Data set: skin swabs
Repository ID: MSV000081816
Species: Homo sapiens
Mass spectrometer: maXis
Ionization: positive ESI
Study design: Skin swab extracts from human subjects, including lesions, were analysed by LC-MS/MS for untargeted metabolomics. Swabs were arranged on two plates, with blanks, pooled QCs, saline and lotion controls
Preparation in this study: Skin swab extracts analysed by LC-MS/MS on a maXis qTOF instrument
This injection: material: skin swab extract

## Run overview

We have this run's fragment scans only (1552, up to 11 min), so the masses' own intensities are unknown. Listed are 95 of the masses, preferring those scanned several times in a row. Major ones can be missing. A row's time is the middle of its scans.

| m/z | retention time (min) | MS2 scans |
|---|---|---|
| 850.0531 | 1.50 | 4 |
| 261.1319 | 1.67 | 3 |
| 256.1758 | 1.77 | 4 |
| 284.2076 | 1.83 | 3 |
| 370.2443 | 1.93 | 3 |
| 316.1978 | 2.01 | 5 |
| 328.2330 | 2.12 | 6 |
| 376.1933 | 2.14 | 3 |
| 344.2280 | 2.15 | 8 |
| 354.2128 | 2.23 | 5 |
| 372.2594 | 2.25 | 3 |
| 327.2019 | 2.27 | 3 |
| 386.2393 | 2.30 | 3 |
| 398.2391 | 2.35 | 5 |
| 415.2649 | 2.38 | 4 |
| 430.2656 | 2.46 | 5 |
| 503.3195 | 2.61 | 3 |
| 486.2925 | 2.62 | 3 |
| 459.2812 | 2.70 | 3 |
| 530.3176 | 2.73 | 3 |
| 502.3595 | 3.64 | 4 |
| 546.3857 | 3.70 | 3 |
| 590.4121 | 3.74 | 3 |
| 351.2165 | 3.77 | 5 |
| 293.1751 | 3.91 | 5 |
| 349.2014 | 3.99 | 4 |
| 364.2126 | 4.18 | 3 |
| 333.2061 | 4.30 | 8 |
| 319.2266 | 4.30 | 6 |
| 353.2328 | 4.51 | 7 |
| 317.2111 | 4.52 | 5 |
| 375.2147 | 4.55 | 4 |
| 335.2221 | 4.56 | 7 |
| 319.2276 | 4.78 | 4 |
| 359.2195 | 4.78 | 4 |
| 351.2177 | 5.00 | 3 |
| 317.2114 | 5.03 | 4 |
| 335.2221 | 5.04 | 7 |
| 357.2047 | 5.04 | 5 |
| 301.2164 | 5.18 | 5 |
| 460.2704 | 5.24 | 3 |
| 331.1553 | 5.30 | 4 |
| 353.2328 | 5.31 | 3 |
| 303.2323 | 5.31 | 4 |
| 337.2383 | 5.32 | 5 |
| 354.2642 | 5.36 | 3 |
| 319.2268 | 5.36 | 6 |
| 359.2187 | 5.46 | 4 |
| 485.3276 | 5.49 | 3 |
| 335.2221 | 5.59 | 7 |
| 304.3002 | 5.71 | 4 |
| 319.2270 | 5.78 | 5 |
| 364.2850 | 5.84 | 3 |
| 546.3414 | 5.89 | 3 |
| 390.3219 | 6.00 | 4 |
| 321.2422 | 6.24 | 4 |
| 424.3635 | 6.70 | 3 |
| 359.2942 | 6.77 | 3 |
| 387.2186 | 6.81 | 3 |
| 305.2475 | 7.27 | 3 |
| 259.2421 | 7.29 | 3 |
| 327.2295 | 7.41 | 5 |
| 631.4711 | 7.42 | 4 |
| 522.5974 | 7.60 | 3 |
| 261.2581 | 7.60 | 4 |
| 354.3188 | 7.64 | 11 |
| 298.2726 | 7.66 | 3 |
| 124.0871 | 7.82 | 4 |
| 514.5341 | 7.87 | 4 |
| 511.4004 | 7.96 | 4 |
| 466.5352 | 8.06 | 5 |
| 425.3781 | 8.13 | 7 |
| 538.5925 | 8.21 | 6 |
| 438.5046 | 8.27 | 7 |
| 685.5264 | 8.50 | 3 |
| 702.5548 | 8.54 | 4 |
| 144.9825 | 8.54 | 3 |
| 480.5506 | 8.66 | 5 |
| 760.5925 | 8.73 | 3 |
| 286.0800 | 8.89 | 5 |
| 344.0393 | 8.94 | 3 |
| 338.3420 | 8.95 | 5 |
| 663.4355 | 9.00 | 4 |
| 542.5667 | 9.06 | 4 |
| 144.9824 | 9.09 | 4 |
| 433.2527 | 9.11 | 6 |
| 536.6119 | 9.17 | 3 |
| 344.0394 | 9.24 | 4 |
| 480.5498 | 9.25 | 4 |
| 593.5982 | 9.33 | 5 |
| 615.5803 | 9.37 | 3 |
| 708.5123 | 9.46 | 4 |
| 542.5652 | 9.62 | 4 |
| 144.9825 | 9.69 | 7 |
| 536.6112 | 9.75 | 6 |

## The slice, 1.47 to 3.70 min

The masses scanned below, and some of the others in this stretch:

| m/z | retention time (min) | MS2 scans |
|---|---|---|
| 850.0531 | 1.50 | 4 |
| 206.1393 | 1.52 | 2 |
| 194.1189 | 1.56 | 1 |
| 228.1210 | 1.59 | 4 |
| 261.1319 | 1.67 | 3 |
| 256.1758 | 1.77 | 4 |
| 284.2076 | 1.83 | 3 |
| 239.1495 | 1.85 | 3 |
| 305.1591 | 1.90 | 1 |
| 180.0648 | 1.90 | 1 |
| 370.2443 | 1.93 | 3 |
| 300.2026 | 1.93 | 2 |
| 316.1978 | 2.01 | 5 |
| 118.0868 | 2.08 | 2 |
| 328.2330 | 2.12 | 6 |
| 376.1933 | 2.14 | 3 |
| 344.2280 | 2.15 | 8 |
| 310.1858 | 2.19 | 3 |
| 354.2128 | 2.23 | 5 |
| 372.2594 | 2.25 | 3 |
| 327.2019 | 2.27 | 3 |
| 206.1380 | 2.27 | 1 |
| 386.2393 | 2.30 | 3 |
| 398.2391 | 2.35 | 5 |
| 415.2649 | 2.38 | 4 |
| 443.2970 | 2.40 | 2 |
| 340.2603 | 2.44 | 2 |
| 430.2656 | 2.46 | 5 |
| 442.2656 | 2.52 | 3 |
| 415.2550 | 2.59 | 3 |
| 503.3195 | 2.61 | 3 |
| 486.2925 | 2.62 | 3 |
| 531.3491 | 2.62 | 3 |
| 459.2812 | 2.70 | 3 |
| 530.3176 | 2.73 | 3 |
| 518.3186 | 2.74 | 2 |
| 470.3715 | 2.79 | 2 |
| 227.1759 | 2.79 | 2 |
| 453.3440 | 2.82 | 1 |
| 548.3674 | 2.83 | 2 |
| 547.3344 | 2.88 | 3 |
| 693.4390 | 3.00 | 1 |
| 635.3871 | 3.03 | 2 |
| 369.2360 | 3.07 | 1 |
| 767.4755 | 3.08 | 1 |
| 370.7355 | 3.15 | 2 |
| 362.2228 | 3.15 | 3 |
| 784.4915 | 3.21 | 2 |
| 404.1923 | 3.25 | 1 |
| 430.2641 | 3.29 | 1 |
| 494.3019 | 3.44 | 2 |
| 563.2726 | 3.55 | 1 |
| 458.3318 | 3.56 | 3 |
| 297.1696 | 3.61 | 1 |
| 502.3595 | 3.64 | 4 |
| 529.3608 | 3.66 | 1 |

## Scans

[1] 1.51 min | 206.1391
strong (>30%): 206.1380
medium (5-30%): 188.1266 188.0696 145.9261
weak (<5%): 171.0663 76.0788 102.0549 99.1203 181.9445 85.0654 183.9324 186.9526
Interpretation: Tentatively Dexpanthenol, CC(C)(CO)C(O)C(=O)NCCCO (C9H19NO4, [M+H]+).

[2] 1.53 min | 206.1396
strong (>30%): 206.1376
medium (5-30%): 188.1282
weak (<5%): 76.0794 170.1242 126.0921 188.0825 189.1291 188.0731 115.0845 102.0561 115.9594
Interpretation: Tentatively Dexpanthenol, CC(C)(CO)C(O)C(=O)NCCCO (C9H19NO4, [M+H]+).

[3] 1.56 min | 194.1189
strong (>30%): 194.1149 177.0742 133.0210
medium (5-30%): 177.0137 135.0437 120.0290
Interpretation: Best ion formula, uncertain: C11H16NO2+. This scan alone may not settle the call.

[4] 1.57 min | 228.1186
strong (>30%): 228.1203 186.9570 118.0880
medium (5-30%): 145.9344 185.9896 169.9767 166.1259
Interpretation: Composition C9H19NNaO4+; not identified further. Another ion of the same compound would help confirm this.

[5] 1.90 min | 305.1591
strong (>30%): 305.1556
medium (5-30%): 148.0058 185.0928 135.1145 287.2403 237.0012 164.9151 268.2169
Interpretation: Best ion formula, uncertain: C12H26NaO7+. Another ion of the same compound would help confirm this.

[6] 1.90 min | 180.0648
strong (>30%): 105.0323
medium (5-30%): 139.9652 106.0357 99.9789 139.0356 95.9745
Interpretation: Composition C9H10NO3+; not identified further. This scan alone may not settle the call. (p = 0.97).
Peak formulas, by exact mass: 105.0323 C7H5O+

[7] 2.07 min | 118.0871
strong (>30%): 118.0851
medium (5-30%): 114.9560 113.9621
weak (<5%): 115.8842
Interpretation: Best ion formula, uncertain: C5H12NO2+. This scan alone may not settle the call.

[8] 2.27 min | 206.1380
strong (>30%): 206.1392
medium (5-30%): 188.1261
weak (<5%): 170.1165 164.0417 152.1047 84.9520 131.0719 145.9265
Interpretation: Likely formula C9H19NO4 ([M+H]+, ion C9H20NO4+). (p = 0.90).
Peak formulas, by exact mass: 131.0719 C6H11O3+; 170.1165 C9H16NO2+; 188.1261 C9H18NO3+; 206.1392 C9H20NO4+ precursor

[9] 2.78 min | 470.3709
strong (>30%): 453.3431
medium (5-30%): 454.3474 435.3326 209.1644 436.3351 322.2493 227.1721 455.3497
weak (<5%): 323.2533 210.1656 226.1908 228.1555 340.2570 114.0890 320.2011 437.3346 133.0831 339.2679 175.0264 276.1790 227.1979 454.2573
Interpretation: Likely formula C24H44N4O4 ([M+NH4]+, ion C24H48N5O4+). (p = 0.74).
Peak formulas, by exact mass: 209.1644 C12H21N2O+; 435.3326 C24H43N4O3+; 453.3431 C24H45N4O4+
Chance of each structure for C24H44N4O4 [M+NH4]+: O=C1CCCCCNC(=O)CCCCCNC(=O)CCCCCNC(=O)CCCCCN1: 0.34; CC(C)CC1NC(=O)C(CC(C)C)NC(=O)C(CC(C)C)NC(=O)C(CC(C)C)NC1=O: 0.06; not listed: 0.60

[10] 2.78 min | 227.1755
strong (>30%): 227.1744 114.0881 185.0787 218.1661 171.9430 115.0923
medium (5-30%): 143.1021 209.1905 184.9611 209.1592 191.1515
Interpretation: Best ion formula, uncertain: C12H23N2O2+. This scan alone may not settle the call. Much of the strong signal is not assigned to this ion.

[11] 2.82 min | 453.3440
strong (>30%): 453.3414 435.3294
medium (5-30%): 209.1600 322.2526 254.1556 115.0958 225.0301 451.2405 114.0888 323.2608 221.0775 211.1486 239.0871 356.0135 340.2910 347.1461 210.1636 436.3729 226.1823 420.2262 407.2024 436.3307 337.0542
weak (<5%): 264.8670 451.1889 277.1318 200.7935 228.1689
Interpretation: Appears at about the same time as scan 9, and together they fit one molecule, C24H44N4O4, as [M+NH4]+ there and [M+H]+ here. Tentatively O=C1CCCCCNC(=O)CCCCCNC(=O)CCCCCNC(=O)CCCCCN1 (C24H44N4O4, [M+H]+). This scan alone may not settle the call. (p = 0.59).
Peak formulas, by exact mass: 115.0958 C4H11N4+; 209.1600 C7H21N4O3+; 211.1486 C16H19+; 226.1823 C13H24NO2+; 228.1689 C11H22N3O2+; 322.2526 C23H32N+; 435.3294 C24H43N4O3+; 453.3414 C24H45N4O4+ precursor
Chance of each structure for C24H44N4O4 [M+H]+: O=C1CCCCCNC(=O)CCCCCNC(=O)CCCCCNC(=O)CCCCCN1: 0.59; not listed: 0.41

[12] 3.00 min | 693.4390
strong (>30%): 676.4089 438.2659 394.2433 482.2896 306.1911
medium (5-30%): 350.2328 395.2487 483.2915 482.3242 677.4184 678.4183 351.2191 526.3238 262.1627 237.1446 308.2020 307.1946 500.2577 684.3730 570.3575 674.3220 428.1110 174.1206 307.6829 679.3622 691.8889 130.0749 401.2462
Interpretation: Best ion formula, uncertain: C30H65N2O15+. Another ion of the same compound would help confirm this. (p = 0.60).
Peak formulas, by exact mass: 237.1446 C9H21N2O5+; 262.1627 C12H24NO5+; 306.1911 C14H28NO6+; 308.2020 C21H26NO+; 350.2328 C20H32NO4+; 401.2462 C16H37N2O9+; 676.4089 C30H62NO15+

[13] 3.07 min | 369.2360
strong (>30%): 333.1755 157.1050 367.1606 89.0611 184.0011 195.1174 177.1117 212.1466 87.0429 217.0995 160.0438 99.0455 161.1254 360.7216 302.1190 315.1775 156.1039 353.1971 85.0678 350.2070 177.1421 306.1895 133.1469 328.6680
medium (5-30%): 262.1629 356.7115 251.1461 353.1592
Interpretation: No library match. No formula scored well. Small ions: 99.0455 C5H7O2+, 89.0611 C4H9O2+, 87.0429 C4H7O2+.

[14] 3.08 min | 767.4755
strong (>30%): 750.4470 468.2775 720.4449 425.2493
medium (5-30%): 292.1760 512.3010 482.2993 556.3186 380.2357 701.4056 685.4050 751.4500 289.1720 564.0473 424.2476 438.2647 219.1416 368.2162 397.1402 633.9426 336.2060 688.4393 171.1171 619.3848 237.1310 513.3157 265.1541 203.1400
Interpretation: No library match. No formula scored well. Neutral losses: NH3 to 750.4470.

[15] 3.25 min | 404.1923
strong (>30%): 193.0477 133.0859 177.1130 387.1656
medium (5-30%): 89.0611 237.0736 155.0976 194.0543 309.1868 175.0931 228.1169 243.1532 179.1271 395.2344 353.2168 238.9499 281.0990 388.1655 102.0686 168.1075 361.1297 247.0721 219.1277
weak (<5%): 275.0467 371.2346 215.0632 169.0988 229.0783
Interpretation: Likely formula C18H26O9 ([M+NH4]+, ion C18H30NO9+). (p = 0.88). Likely class: Benzene and substituted derivatives. This scan alone may not settle the call.
Peak formulas, by exact mass: 89.0611 C4H9O2+; 133.0859 C6H13O3+; 177.1130 C8H17O4+; 179.1271 C8H19O4+; 193.0477 C10H9O4+; 387.1656 C18H27O9+
Chance of each structure for C18H26O9 [M+NH4]+: O=C(O)c1ccccc1C(=O)OCCOCCOCCOCCOCCO (in silico): 0.10; not listed: 0.90

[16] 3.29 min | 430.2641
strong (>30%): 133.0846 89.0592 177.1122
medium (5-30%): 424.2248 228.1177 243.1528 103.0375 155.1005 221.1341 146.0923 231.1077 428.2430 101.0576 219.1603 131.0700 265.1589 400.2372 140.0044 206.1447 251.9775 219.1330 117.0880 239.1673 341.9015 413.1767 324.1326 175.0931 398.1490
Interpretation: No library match. No formula scored well. Small ions: 103.0375 C4H7O3+, 89.0592 C4H9O2+.

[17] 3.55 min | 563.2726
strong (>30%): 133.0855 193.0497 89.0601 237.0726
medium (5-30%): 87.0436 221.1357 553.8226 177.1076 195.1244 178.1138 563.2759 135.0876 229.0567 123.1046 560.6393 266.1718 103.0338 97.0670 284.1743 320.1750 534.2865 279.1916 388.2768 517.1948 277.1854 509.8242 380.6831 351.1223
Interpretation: Best ion formula, uncertain: C26H43O13+. Another ion of the same compound would help confirm this. (p = 0.68).
Peak formulas, by exact mass: 87.0436 C4H7O2+; 89.0601 C4H9O2+; 133.0855 C6H13O3+; 193.0497 C10H9O4+; 195.1244 C8H19O5+; 221.1357 C10H21O5+; 229.0567 C6H13O9+; 237.0726 C12H13O5+

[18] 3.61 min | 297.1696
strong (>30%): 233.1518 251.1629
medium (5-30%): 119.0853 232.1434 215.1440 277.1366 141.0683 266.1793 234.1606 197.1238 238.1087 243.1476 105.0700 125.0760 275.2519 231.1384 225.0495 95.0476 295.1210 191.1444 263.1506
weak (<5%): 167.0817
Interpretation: Likely formula C16H24O5 ([M+H]+, ion C16H25O5+). This scan alone may not settle the call. (p = 0.81).
Peak formulas, by exact mass: 95.0476 C6H7O+; 105.0700 C8H9+; 119.0853 C9H11+; 141.0683 C11H9+; 191.1444 C13H19O+; 215.1440 C15H19O+; 231.1384 C15H19O2+; 233.1518 C15H21O2+; 251.1629 C15H23O3+

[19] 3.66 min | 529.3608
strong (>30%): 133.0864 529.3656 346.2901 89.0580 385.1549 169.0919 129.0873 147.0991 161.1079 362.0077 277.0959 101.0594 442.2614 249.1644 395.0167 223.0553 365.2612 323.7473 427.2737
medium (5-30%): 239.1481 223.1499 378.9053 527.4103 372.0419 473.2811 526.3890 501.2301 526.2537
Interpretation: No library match. No formula scored well. Small ions: 89.0580 C4H9O2+.

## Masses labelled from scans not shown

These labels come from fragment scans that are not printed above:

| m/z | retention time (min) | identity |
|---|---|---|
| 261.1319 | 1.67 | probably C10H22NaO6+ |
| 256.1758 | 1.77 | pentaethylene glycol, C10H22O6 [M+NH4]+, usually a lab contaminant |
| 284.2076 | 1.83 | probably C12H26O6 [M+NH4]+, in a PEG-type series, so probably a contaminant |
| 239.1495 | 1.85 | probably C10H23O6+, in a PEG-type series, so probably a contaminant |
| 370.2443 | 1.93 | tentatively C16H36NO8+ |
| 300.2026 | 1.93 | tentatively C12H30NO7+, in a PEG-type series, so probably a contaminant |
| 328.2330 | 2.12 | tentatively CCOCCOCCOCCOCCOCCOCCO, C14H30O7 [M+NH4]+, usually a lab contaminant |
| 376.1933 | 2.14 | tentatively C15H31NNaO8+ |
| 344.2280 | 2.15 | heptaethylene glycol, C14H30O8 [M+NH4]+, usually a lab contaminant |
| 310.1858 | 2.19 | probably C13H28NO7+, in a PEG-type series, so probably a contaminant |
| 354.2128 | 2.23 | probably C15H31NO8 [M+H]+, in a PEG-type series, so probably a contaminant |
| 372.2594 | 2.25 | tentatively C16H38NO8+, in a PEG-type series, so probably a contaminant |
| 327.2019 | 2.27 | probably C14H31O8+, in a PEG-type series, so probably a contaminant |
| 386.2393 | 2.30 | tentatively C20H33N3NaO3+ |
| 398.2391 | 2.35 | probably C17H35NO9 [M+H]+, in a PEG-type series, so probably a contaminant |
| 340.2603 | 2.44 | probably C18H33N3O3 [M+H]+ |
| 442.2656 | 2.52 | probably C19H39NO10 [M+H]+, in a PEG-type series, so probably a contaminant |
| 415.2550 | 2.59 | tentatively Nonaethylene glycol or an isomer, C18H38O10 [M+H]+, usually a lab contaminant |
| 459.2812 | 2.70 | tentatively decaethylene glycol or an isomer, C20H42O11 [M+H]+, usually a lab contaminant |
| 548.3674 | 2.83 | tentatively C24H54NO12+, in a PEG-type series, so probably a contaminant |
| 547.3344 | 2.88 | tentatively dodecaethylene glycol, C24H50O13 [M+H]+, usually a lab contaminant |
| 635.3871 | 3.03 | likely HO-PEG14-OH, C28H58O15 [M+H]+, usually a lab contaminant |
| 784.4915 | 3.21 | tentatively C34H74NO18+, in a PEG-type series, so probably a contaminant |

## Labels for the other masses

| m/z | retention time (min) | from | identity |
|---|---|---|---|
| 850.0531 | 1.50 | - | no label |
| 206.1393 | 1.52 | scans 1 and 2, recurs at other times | tentatively Dexpanthenol, C9H19NO4 [M+H]+ (perhaps background, or a peak's tail) |
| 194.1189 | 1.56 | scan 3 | tentatively C11H16NO2+ |
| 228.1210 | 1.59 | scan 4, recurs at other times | probably C9H19NNaO4+ (perhaps background, or a peak's tail) |
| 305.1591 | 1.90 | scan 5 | tentatively C12H26NaO7+ |
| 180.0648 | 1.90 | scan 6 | probably C9H10NO3+ |
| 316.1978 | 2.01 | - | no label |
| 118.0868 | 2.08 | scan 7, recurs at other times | tentatively C5H12NO2+ (perhaps background, or a peak's tail) |
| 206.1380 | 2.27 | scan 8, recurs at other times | probably C9H19NO4 [M+H]+ (perhaps background, or a peak's tail) |
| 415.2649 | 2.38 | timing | probably [M+NH4]+ of the molecule that gives 398.2391 (C17H35NO9), in a PEG-type series, so probably a contaminant |
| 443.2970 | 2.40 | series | probably an ethoxylated polymer, in a series with steps of C2H4O |
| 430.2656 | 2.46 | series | probably an ethoxylated polymer, in a series with steps of C2H4O |
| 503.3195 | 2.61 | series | probably an ethoxylated polymer, in a series with steps of C2H4O |
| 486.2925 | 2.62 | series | probably an ethoxylated polymer, in a series with steps of C2H4O |
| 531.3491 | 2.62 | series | probably an ethoxylated polymer, in a series with steps of C2H4O |
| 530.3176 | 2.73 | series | probably an ethoxylated polymer, in a series with steps of C2H4O |
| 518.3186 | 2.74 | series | probably an ethoxylated polymer, in a series with steps of C2H4O |
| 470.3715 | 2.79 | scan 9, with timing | probably [M+NH4]+ of the molecule that gives 453.3440 (tentatively O=C1CCCCCNC(=O)CCCCCNC(=O)CCCCCNC(=O)CCCCCN1), usually a lab contaminant |
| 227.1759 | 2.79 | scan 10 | tentatively C12H23N2O2+ (the spectrum may be mixed) |
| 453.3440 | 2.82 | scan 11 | tentatively O=C1CCCCCNC(=O)CCCCCNC(=O)CCCCCNC(=O)CCCCCN1, C24H44N4O4 [M+H]+, usually a lab contaminant |
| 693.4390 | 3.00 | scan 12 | tentatively C30H65N2O15+ |
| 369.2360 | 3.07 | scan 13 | no label |
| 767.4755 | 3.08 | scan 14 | no label |
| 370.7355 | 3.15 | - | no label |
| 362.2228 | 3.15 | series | probably an ethoxylated polymer, in a series with steps of C2H4O |
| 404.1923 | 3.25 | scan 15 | probably C18H26O9 [M+NH4]+, in a PEG-type series, so probably a contaminant |
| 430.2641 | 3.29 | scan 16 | no label |
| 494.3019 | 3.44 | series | probably an ethoxylated polymer, in a series with steps of C2H4O |
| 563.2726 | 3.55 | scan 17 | tentatively C26H43O13+ |
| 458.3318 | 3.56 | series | probably an ethoxylated polymer, in a series with steps of C2H4O |
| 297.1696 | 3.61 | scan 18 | probably C16H24O5 [M+H]+ |
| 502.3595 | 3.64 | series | probably an ethoxylated polymer, in a series with steps of C2H4O |
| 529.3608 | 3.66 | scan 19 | no label |

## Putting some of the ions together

- At 2.35 min, 2 masses probably come from one molecule, C17H35NO9, in a PEG-type series, so probably a contaminant: 398.2391 [M+H]+ and 415.2649 [M+NH4]+.
- At 2.82 min, 2 masses probably come from one molecule, tentatively O=C1CCCCCNC(=O)CCCCCNC(=O)CCCCCNC(=O)CCCCCN1 (C24H44N4O4), usually a lab contaminant: 453.3440 [M+H]+ and 470.3715 [M+NH4]+.